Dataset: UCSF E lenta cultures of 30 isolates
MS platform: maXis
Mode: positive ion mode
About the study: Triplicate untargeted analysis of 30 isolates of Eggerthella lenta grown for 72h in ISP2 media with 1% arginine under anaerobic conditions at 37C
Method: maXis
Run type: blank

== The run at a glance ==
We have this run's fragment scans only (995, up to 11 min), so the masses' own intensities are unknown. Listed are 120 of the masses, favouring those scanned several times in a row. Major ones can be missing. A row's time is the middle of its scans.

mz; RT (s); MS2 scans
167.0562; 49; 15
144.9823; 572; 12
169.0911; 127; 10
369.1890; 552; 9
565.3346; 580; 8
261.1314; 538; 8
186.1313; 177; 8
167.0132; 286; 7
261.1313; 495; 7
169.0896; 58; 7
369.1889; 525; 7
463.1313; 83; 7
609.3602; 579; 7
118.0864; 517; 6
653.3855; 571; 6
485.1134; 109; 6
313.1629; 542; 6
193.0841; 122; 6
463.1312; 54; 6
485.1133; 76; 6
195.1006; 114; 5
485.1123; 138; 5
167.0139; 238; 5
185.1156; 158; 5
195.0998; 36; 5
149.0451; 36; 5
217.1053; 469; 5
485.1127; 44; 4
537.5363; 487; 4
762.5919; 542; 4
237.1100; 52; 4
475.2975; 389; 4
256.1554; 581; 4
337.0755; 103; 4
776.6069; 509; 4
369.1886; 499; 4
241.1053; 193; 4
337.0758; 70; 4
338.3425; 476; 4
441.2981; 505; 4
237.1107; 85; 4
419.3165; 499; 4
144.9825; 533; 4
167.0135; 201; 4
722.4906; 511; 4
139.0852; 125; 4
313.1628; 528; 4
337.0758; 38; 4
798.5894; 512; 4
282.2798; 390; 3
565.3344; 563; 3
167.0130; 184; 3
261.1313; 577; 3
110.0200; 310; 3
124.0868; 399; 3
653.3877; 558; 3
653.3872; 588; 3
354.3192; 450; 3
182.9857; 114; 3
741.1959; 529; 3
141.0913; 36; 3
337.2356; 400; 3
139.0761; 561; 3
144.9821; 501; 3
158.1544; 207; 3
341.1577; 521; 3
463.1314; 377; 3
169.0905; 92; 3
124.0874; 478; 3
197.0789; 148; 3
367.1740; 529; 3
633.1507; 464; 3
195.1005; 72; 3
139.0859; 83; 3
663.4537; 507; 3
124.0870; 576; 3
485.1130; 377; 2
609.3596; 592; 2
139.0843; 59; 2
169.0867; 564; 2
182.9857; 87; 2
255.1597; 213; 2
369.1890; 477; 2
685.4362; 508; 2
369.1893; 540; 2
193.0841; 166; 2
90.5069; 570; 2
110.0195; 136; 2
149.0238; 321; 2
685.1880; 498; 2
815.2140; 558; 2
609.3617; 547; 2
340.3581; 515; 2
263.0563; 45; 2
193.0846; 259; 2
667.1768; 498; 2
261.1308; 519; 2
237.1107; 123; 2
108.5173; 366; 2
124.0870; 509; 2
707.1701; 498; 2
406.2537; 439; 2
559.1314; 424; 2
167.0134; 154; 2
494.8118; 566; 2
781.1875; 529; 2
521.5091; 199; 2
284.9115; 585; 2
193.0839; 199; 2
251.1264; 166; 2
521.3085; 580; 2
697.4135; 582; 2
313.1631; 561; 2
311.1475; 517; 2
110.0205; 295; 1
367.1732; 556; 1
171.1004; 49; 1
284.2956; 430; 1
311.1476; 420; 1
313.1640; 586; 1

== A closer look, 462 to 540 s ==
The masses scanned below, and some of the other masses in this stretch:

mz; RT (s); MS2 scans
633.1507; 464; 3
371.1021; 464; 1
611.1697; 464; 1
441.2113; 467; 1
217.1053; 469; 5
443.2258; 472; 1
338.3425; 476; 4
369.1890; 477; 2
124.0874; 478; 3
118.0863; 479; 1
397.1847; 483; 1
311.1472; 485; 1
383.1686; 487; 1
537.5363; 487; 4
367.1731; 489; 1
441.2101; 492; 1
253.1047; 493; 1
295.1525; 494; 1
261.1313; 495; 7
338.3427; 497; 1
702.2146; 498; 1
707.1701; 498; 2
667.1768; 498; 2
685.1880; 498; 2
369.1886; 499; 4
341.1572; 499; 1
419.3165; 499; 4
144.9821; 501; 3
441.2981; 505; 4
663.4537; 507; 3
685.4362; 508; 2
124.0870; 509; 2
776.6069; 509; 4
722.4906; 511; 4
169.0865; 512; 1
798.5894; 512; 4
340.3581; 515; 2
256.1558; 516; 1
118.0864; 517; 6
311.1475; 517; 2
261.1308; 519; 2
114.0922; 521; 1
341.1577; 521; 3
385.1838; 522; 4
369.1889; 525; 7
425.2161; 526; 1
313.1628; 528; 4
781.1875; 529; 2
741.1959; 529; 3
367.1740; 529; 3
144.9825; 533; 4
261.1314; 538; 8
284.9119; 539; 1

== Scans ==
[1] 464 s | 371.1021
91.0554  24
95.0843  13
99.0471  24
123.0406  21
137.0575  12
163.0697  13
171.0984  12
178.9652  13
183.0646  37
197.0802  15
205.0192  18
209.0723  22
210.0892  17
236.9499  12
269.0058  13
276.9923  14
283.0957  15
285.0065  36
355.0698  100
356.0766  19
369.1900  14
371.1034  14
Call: By mass alone: 91.0554 C7H7+. Often a marker: 91.0554 (benzyl or tropylium); isomers are possible.

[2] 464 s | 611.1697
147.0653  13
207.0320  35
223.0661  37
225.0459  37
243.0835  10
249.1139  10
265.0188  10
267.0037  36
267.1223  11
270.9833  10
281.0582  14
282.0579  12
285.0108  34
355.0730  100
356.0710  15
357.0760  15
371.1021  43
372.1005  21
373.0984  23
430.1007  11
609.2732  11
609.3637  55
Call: Tentative composition C21H28N10O10P+. The call may need more than this one scan. Estimated probability 0.54.

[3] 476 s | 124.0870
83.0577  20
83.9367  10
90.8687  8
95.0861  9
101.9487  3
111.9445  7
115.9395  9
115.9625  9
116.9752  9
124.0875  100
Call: Tentative composition C6H10N3+.

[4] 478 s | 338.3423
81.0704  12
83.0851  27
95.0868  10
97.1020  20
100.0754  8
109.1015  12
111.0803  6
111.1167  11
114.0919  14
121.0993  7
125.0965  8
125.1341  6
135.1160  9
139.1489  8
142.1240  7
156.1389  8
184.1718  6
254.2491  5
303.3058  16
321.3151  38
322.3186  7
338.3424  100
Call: Precursor loses NH3 to 321.3151, H2O + NH3 to 303.3058. Tentatively the lipid FA 22:1 amide (C22H43NO, [M+H]+). Estimated probability 0.50.

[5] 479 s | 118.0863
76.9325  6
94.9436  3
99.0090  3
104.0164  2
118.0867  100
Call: Ion formula C5H12NO2+; adduct and structure open.

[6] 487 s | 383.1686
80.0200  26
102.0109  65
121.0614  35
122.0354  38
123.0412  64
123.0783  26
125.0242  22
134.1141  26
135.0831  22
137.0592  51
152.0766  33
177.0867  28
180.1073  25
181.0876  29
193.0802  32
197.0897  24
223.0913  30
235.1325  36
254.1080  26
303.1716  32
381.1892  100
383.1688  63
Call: By mass alone: 125.0242 C6H5O3+.

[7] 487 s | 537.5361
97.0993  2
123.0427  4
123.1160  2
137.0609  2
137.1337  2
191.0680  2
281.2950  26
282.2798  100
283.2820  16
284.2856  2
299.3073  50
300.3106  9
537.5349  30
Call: Tentatively N-[2-(hexadecanoylamino)ethyl]hexadecanamide, CCCCCCCCCCCCCCCC(=O)NCCNC(=O)CCCCCCCCCCCCCCC or a related isomer (C34H68N2O2, [M+H]+). Estimated probability 0.66. Likely class: Fatty Acyls.

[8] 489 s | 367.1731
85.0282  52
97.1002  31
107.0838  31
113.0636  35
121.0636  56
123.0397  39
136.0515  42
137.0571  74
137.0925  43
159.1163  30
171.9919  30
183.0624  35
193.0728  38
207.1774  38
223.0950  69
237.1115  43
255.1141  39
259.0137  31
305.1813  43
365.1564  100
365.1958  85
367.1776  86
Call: By mass alone: 159.1163 C12H15+, 85.0282 C4H5O2+.

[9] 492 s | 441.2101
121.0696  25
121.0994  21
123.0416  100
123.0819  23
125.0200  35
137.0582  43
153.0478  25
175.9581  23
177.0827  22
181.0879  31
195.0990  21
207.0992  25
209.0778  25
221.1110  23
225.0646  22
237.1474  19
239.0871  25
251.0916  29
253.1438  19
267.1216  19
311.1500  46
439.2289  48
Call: No confident match or formula.

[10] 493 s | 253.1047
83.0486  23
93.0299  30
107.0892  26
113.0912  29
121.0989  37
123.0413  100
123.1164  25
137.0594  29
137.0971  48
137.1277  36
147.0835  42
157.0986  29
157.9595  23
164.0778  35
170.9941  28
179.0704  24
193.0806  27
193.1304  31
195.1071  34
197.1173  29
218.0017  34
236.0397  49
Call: By mass alone: 137.0971 C9H13O+, 123.1164 C9H15+.

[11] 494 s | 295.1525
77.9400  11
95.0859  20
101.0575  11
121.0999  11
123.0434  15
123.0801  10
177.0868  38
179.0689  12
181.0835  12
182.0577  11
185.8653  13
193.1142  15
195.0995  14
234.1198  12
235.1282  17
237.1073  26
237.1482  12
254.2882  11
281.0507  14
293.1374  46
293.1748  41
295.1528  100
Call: Tentative composition C14H24NaO5+. The call may need more than this one scan.

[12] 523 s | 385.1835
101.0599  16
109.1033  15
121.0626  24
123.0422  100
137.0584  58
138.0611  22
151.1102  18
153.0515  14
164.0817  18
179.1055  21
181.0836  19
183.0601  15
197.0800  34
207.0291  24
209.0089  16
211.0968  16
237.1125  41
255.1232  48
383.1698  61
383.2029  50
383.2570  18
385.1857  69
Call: Reads as siloxane background ion. A better scan would help confirm this. Estimated probability 0.93.

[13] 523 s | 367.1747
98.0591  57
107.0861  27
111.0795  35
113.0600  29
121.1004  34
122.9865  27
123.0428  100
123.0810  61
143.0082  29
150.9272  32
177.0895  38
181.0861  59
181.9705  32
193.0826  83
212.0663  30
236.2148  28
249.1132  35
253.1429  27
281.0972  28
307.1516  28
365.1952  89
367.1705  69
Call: By mass alone: 123.0810 C8H11O+, 107.0861 C8H11+.

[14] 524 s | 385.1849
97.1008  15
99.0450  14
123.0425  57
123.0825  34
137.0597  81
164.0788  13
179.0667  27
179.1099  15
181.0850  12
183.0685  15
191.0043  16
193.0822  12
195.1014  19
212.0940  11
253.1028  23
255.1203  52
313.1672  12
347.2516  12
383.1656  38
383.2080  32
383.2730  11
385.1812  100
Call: By mass alone: 99.0450 C5H7O2+, 97.1008 C7H13+.

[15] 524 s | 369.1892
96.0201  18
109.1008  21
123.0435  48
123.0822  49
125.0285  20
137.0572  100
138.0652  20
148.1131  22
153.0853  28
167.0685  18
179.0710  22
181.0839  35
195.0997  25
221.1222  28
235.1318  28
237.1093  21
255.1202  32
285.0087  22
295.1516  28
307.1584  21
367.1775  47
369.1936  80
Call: By mass alone: 148.1131 C10H14N+, 109.1008 C8H13+.

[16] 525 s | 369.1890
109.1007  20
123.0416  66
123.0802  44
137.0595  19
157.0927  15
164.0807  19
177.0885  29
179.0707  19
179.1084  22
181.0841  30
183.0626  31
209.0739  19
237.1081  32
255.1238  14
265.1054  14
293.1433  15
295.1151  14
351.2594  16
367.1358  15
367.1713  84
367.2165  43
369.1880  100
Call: By mass alone: 109.1007 C8H13+.

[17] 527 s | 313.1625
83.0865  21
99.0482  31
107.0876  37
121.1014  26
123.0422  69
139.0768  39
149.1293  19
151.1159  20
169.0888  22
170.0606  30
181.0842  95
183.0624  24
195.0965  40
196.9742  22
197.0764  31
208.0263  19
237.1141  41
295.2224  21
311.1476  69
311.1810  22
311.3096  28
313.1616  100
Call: By mass alone: 121.1014 C9H13+, 83.0865 C6H11+.

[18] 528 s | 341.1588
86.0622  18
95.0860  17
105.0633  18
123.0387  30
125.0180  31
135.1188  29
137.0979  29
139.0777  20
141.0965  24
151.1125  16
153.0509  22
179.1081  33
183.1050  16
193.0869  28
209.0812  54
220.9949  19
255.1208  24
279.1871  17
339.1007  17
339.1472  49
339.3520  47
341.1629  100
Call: By mass alone: 151.1125 C10H15O+, 95.0860 C7H11+.

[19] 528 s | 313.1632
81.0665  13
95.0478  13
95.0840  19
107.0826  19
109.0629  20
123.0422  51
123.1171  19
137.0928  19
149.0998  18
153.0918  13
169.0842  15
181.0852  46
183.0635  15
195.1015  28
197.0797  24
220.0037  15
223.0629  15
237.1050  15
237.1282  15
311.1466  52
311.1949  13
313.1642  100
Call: By mass alone: 123.1171 C9H15+.

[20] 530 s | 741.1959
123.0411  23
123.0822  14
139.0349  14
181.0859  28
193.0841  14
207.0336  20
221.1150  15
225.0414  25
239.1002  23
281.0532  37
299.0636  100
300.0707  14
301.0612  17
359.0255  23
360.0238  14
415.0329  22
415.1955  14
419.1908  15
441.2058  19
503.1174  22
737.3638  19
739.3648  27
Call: No confident match or formula.

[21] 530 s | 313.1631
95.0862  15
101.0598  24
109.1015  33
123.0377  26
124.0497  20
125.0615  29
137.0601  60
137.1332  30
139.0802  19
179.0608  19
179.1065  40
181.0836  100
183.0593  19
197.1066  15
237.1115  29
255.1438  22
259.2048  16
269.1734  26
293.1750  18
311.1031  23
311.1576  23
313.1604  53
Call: Precursor loses CO2 to 269.1734. By mass alone: 137.1332 C10H17+, 109.1015 C8H13+, 95.0862 C7H11+.

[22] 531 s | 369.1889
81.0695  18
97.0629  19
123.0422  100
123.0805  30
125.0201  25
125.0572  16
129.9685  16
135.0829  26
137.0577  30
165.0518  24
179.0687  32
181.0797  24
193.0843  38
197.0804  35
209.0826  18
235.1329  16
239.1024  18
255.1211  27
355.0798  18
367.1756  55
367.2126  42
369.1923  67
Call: Tentative composition C19H29O7+. The call may need more than this one scan. Much of the strong signal is not assigned to this ion.

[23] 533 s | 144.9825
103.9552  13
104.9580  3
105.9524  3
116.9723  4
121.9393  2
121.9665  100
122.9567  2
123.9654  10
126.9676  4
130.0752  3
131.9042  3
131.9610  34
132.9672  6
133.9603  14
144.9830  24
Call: Reads as inorganic or metal-containing ion. Estimated probability 0.80.

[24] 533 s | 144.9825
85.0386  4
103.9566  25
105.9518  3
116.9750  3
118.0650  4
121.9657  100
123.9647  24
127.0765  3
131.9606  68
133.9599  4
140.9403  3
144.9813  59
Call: Reads as inorganic or metal-containing ion. Estimated probability 0.80.

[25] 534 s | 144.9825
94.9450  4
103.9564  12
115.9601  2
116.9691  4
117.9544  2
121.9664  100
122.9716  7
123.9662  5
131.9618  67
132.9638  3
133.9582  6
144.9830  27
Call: Reads as inorganic or metal-containing ion. Estimated probability 0.80.

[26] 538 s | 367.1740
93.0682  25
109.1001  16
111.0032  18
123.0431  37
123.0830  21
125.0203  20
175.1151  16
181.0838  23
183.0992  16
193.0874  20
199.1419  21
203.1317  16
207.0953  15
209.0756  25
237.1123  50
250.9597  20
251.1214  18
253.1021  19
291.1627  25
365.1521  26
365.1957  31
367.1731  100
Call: Tentative composition C17H28NaO7+. The call may need more than this one scan.

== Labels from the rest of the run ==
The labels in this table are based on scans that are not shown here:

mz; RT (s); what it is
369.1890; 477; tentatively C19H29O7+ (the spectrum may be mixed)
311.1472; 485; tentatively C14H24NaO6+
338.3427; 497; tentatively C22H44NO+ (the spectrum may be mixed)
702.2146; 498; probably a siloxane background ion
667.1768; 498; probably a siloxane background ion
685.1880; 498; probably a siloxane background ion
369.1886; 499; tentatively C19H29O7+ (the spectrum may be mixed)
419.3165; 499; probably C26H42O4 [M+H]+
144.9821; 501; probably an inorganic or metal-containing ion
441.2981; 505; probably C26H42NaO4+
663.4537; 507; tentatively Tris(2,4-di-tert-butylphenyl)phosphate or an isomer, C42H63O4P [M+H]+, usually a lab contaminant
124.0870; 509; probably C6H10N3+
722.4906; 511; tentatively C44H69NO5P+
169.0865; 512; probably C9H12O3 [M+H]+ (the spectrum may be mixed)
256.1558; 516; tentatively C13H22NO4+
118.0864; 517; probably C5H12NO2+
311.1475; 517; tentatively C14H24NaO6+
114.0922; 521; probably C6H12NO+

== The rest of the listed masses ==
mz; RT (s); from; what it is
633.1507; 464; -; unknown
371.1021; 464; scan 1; unknown
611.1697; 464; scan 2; tentatively C21H28N10O10P+
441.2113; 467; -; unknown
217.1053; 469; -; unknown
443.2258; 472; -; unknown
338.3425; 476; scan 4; tentatively FA 22:1 amide, C22H43NO [M+H]+, usually a lab contaminant
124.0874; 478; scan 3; tentatively C6H10N3+
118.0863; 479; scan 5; probably C5H12NO2+
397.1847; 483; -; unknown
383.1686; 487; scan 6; unknown
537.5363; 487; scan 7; tentatively N-[2-(hexadecanoylamino)ethyl]hexadecanamide or an isomer, C34H68N2O2 [M+H]+, usually a lab contaminant
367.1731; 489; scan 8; unknown
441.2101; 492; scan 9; unknown
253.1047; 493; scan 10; unknown
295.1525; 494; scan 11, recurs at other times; tentatively C14H24NaO5+ (perhaps background, or a peak's tail)
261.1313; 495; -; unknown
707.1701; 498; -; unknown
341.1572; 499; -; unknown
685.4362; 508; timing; probably [M+Na]+ of the molecule that gives 663.4537 (tentatively Tris(2,4-di-tert-butylphenyl)phosphate or an isomer), usually a lab contaminant
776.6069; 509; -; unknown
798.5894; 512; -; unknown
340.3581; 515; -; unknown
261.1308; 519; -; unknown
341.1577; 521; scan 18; unknown
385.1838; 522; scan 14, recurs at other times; unknown (perhaps background, or a peak's tail)
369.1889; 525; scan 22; tentatively C19H29O7+ (the spectrum may be mixed)
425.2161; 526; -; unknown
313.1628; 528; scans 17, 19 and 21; unknown
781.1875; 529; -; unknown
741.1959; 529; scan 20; unknown
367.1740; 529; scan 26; tentatively C17H28NaO7+
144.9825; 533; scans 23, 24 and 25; probably an inorganic or metal-containing ion
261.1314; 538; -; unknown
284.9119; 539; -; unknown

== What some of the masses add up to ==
- At 507 s, 2 masses probably come from one molecule, tentatively Tris(2,4-di-tert-butylphenyl)phosphate or an isomer (C42H63O4P), usually a lab contaminant: 663.4537 [M+H]+ and 685.4362 [M+Na]+.